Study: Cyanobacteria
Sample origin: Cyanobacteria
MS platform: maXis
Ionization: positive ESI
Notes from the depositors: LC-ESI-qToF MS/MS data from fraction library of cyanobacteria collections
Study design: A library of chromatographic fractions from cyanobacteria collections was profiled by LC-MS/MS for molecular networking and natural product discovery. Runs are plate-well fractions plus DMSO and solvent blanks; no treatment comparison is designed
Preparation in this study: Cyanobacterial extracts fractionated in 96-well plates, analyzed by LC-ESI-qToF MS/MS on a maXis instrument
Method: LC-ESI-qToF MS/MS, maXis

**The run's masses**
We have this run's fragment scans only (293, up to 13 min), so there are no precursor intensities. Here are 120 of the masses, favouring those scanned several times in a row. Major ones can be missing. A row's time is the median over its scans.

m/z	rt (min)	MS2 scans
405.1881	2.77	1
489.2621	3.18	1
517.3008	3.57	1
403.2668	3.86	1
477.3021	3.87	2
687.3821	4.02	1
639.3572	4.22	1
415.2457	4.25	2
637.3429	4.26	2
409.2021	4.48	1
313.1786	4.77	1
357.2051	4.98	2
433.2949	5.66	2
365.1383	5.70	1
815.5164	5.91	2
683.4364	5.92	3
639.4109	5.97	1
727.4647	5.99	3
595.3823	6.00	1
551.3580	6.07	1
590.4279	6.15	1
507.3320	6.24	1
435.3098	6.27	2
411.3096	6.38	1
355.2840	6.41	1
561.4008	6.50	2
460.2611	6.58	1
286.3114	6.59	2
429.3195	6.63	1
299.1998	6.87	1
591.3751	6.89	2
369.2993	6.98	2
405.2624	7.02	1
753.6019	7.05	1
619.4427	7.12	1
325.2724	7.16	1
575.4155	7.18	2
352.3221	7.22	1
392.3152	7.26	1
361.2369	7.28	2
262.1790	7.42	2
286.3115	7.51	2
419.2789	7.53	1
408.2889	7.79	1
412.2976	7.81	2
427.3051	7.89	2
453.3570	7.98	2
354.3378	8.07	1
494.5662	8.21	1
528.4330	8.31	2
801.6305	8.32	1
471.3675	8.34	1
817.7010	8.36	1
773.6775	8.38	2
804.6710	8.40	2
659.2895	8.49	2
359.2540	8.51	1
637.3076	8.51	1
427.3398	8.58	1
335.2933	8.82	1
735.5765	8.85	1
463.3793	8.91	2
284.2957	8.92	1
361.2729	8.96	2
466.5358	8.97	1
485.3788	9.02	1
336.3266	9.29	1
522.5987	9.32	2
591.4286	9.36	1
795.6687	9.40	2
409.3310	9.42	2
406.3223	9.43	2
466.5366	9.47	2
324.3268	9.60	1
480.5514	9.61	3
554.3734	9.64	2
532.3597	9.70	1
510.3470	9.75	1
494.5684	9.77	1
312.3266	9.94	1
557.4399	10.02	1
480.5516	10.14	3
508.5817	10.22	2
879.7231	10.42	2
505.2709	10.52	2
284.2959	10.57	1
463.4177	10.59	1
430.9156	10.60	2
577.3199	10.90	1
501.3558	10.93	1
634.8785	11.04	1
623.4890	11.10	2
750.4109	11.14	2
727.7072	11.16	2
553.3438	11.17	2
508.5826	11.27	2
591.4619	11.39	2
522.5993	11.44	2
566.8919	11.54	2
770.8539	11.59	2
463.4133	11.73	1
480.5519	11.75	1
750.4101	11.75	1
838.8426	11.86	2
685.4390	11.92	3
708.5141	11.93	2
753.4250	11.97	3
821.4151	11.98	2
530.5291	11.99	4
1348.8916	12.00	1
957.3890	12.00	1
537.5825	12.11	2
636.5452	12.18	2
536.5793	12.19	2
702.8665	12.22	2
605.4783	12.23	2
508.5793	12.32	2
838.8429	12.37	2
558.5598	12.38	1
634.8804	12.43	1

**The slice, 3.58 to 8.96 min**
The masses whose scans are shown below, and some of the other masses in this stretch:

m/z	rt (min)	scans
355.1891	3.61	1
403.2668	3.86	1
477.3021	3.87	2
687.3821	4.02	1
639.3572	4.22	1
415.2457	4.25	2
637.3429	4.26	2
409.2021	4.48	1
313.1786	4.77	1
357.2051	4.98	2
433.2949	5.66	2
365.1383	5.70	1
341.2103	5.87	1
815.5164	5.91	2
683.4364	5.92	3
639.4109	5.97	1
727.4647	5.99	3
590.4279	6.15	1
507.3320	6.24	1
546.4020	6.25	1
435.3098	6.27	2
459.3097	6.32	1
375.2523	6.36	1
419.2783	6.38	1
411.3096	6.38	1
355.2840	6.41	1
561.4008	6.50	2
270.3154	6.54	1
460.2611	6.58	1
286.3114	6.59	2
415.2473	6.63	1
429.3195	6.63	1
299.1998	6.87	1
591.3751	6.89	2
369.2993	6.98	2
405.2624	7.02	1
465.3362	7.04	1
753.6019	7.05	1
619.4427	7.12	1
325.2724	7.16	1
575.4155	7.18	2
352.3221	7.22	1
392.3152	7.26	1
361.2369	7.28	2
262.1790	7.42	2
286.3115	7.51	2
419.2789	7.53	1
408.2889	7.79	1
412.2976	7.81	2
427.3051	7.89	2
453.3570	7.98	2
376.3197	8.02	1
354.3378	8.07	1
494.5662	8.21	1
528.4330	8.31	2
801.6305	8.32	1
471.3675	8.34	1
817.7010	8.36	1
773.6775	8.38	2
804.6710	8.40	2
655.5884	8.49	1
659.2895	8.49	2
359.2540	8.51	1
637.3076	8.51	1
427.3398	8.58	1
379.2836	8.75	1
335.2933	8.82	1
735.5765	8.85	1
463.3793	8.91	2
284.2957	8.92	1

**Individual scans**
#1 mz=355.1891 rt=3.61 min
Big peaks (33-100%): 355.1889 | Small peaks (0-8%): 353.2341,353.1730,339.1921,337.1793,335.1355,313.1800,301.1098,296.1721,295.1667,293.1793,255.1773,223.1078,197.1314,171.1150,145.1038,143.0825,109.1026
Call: Tentative composition C20H28NaO4+. This scan alone may not settle the call.
Assigned peaks:
  m/z 355.1889 C20H28NaO4+ precursor
  m/z 337.1793 C20H26NaO3+ (loss of H2O)
  m/z 295.1667 C18H24NaO2+ (loss of C2H4O2)
  m/z 223.1078 C14H16NaO+
  m/z 109.1026 C8H13+

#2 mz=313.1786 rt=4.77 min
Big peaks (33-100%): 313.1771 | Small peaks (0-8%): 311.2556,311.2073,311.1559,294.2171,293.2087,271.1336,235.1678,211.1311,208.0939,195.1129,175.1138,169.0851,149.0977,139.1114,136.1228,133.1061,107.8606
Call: Tentative composition C18H26NaO3+. This ion alone may not settle the call.

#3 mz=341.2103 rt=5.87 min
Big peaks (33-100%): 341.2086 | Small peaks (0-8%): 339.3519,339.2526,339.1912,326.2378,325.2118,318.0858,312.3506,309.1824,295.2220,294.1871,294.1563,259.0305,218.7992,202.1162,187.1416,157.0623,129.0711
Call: Tentative composition C20H30NaO3+. This ion alone may not settle the call.

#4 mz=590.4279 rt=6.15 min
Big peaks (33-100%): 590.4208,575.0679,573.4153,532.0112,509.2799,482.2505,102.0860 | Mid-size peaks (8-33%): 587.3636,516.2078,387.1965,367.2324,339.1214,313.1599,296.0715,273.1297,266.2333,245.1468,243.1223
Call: Tentative composition C31H60NO9+. This scan alone may not settle the call. Much of the strong signal is not assigned to this ion.

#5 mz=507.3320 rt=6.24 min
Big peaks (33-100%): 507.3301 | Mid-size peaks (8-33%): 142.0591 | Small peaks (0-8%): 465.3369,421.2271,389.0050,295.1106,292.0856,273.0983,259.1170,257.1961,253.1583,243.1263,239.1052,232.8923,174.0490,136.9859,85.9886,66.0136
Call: Tentative composition C29H47O7+. This scan alone may not settle the call.

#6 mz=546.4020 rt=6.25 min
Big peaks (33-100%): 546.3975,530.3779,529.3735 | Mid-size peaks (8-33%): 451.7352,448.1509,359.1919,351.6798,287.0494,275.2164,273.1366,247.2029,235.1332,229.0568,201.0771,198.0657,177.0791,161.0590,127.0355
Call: Tentative composition C29H56NO8+. This scan alone may not settle the call.
Assigned peaks:
  m/z 546.3975 C29H56NO8+ precursor
  m/z 529.3735 C29H53O8+ (loss of NH3)
  m/z 247.2029 C17H27O+
  m/z 235.1332 C14H19O3+
  m/z 201.0771 C9H13O5+
  m/z 161.0590 C10H9O2+

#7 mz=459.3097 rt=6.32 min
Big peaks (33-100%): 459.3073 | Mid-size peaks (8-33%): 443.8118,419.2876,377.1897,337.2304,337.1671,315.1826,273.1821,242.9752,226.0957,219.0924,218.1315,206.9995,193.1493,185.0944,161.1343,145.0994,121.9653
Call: Tentative composition C28H43O5+. This scan alone may not settle the call. Much of the strong signal is not assigned to this ion.

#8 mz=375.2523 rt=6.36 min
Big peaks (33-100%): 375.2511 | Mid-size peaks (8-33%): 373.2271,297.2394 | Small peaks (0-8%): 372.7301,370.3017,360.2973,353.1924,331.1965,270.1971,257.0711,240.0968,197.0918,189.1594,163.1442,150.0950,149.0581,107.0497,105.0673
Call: Tentative composition C21H36NaO4+. This ion alone may not settle the call.

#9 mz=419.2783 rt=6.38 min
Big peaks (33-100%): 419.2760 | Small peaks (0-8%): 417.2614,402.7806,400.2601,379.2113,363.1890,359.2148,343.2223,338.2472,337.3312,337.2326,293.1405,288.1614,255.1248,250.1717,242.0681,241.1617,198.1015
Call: Composition C23H40NaO5+; not identified further. This ion alone may not settle the call.

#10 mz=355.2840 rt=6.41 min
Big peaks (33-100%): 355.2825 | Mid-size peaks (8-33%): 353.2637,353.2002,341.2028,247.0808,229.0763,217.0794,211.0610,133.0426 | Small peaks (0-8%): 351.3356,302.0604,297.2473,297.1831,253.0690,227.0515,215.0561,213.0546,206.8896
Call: Tentative composition C21H39O4+. This scan alone may not settle the call.

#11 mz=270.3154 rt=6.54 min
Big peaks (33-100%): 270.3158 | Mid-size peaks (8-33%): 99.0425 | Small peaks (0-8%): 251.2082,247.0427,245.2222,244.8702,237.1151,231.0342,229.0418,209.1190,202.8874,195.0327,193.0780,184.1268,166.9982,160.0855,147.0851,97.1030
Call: Tentative composition C18H40N+.

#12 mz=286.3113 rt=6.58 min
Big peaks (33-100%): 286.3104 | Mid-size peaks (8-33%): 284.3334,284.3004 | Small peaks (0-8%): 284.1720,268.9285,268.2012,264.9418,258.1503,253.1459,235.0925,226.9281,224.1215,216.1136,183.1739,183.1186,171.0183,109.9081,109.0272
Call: Tentative composition C18H40NO+. This scan alone may not settle the call.

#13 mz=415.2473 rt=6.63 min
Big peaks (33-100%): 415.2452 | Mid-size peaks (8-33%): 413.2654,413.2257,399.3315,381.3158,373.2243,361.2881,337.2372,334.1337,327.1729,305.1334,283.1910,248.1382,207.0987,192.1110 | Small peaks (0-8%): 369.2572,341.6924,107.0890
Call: Tentative composition C23H36NaO5+. This spectrum alone may not be enough to confirm it.

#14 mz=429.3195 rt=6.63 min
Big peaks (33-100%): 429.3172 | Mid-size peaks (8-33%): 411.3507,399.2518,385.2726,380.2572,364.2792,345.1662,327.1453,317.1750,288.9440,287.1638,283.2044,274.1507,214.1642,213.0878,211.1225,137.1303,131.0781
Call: Tentative composition C22H46NaO6+. This ion alone may not settle the call.

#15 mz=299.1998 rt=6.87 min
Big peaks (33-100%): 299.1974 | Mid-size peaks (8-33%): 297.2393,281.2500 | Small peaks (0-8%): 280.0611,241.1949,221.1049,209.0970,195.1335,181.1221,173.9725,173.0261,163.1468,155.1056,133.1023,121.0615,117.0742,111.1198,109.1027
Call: Tentative composition C18H28NaO2+. This ion alone may not settle the call.

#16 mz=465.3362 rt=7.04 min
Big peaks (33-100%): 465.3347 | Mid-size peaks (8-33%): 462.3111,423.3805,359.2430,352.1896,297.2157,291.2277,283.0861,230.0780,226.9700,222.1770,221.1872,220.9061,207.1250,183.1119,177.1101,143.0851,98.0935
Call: Tentative composition C29H46NaO3+. This ion alone may not settle the call.

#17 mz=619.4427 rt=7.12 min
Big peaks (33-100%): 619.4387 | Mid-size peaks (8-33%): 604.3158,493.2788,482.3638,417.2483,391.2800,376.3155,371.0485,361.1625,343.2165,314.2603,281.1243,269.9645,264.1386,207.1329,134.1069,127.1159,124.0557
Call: Tentative composition C31H64NaO10+. This ion alone may not settle the call.

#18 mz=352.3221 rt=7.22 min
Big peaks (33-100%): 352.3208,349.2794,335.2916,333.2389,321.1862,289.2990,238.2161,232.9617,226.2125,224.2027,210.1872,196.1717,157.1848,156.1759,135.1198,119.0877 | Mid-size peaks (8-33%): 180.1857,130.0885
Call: Tentative composition C22H42NO2+.

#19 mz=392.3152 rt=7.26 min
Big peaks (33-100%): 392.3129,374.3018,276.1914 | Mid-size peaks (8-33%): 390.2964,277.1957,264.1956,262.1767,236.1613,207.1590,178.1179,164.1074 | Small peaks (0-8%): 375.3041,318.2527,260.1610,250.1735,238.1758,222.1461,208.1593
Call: Tentative composition C24H42NO3+. This scan alone may not settle the call.

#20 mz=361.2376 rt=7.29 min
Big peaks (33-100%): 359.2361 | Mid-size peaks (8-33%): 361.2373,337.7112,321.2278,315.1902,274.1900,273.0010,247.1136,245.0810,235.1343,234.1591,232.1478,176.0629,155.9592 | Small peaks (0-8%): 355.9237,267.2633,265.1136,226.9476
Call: Tentative composition C22H33O4+. This scan alone may not settle the call. Much of the strong signal is not assigned to this ion.

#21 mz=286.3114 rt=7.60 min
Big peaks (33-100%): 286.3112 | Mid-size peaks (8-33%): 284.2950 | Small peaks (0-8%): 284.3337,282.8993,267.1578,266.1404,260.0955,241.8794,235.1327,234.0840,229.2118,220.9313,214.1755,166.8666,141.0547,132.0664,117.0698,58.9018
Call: Tentative composition C18H40NO+. This scan alone may not settle the call.

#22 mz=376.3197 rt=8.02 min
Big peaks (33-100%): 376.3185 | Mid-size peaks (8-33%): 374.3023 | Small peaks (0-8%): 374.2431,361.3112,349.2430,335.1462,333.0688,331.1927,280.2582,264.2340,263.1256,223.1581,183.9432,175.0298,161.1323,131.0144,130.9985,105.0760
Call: Tentative composition C24H42NO2+. This scan alone may not settle the call.

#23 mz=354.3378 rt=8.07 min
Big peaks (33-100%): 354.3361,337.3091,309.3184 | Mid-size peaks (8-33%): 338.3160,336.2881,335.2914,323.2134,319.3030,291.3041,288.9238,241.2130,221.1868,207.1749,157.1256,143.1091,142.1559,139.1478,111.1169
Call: Tentative composition C22H44NO2+.

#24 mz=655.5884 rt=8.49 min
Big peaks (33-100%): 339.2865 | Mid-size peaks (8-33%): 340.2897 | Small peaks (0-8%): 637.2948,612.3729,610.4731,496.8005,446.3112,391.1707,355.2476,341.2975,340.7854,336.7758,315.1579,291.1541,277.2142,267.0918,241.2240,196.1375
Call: Tentative composition C38H80NaO6+. This scan alone may not settle the call.

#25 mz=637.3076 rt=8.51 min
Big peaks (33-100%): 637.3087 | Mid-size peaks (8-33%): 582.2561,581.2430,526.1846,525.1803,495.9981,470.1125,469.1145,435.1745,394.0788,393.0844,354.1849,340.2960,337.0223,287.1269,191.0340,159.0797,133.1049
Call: Tentative composition C33H51O8P2+. This scan alone may not settle the call.
Assigned peaks:
  m/z 637.3087 C33H51O8P2+ precursor
  m/z 581.2430 C29H43O8P2+ (loss of C4H8)
  m/z 525.1803 C25H35O8P2+
  m/z 469.1145 C21H27O8P2+
  m/z 435.1745 C19H33O7P2+
  m/z 393.0844 C15H23O8P2+
  m/z 191.0340 C10H7O4+
  m/z 159.0797 C11H11O+
Chance of each structure for C33H50O8P2 [M+H]+:
  CC(C)(C)c1ccc(OP2(=O)OCC3(CO2)COP(=O)(Oc2ccc(C(C)(C)C)cc2C(C)(C)C)OC3)c(C(C)(C)C)c1: 0.30
  something else: 0.70

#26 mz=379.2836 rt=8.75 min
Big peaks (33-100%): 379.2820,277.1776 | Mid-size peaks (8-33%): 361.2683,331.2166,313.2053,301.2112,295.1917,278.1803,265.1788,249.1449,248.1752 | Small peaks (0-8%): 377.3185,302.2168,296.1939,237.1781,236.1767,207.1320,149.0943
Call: Tentative composition C23H39O4+.
Assigned peaks:
  m/z 379.2820 C23H39O4+ precursor
  m/z 295.1917 C17H27O4+ (loss of C6H12)
  m/z 277.1776 C17H25O3+
  m/z 265.1788 C16H25O3+
  m/z 149.0943 C10H13O+
Chance of each structure for C23H38O4 [M+H]+:
  Meteneprost, C=C1CC(O)C(C=CC(O)C(C)(C)CCCC)C1CC=CCCCC(=O)O: 0.07
  Trimoprostil, CCCCC(C)(C)C(O)C=CC1C(C)CC(=O)C1CC=CCCCC(=O)O: 0.03
  CCCCCCOC(=O)CCCC(C)(C)c1cc(O)c(C(C)(C)C)cc1O: 0.03
  something else: 0.87

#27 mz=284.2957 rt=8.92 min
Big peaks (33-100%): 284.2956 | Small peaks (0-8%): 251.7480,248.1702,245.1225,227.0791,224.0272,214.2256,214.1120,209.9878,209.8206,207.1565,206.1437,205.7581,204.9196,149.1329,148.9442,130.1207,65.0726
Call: Tentative composition C18H38NO+.

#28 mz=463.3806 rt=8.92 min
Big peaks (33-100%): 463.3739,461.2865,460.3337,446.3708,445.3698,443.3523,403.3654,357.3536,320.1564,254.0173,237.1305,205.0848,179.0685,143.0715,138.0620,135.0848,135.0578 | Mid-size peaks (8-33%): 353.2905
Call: Tentative composition C29H51O4+. This scan alone may not settle the call. Much of the strong signal is not assigned to this ion.

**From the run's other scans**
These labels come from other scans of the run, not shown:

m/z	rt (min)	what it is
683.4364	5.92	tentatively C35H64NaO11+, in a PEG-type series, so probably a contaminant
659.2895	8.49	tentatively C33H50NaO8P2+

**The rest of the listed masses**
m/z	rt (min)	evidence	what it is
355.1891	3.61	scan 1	tentatively C20H28NaO4+
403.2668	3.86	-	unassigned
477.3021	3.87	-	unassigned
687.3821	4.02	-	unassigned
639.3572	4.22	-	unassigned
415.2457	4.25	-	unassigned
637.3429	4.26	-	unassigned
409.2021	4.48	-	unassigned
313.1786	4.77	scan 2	tentatively C18H26NaO3+
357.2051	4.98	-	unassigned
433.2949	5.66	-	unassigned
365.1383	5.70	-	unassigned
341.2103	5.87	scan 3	tentatively C20H30NaO3+
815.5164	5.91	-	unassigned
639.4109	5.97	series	likely an ethoxylated polymer, in a series 44.026 Da apart in neutral mass
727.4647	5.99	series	likely an ethoxylated polymer, in a series 44.026 Da apart in neutral mass
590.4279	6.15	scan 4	tentatively C31H60NO9+ (the spectrum may be mixed)
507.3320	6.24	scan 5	tentatively C29H47O7+, in a PEG-type series, so probably a contaminant
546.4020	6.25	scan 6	tentatively C29H56NO8+
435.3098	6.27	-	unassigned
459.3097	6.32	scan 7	tentatively C28H43O5+ (the spectrum may be mixed)
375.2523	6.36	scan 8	tentatively C21H36NaO4+
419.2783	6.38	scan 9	probably C23H40NaO5+
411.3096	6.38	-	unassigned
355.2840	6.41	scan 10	tentatively C21H39O4+
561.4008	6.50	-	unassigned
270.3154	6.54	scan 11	tentatively C18H40N+
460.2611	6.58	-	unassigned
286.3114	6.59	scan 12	tentatively C18H40NO+
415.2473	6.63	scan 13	tentatively C23H36NaO5+
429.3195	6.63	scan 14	tentatively C22H46NaO6+
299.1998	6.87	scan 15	tentatively C18H28NaO2+
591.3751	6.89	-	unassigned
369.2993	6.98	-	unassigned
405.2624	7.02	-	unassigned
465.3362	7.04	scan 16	tentatively C29H46NaO3+
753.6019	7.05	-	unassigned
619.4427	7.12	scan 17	tentatively C31H64NaO10+
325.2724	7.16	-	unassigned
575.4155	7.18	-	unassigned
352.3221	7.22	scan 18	tentatively C22H42NO2+
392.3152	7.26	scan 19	tentatively C24H42NO3+
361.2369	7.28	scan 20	tentatively C22H33O4+ (the spectrum may be mixed)
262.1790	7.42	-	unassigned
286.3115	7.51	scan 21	tentatively C18H40NO+
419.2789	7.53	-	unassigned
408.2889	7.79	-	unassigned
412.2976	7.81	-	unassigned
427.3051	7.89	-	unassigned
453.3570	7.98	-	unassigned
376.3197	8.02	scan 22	tentatively C24H42NO2+
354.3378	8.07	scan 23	tentatively C22H44NO2+
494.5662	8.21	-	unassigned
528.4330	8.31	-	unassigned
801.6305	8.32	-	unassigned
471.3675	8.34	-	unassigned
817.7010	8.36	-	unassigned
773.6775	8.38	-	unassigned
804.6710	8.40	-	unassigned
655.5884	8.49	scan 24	tentatively C38H80NaO6+
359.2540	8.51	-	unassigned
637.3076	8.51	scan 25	tentatively C33H51O8P2+
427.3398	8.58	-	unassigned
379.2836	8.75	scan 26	tentatively C23H39O4+
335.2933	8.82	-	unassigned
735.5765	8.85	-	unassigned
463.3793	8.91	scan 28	tentatively C29H51O4+ (the spectrum may be mixed)
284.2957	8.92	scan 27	tentatively C18H38NO+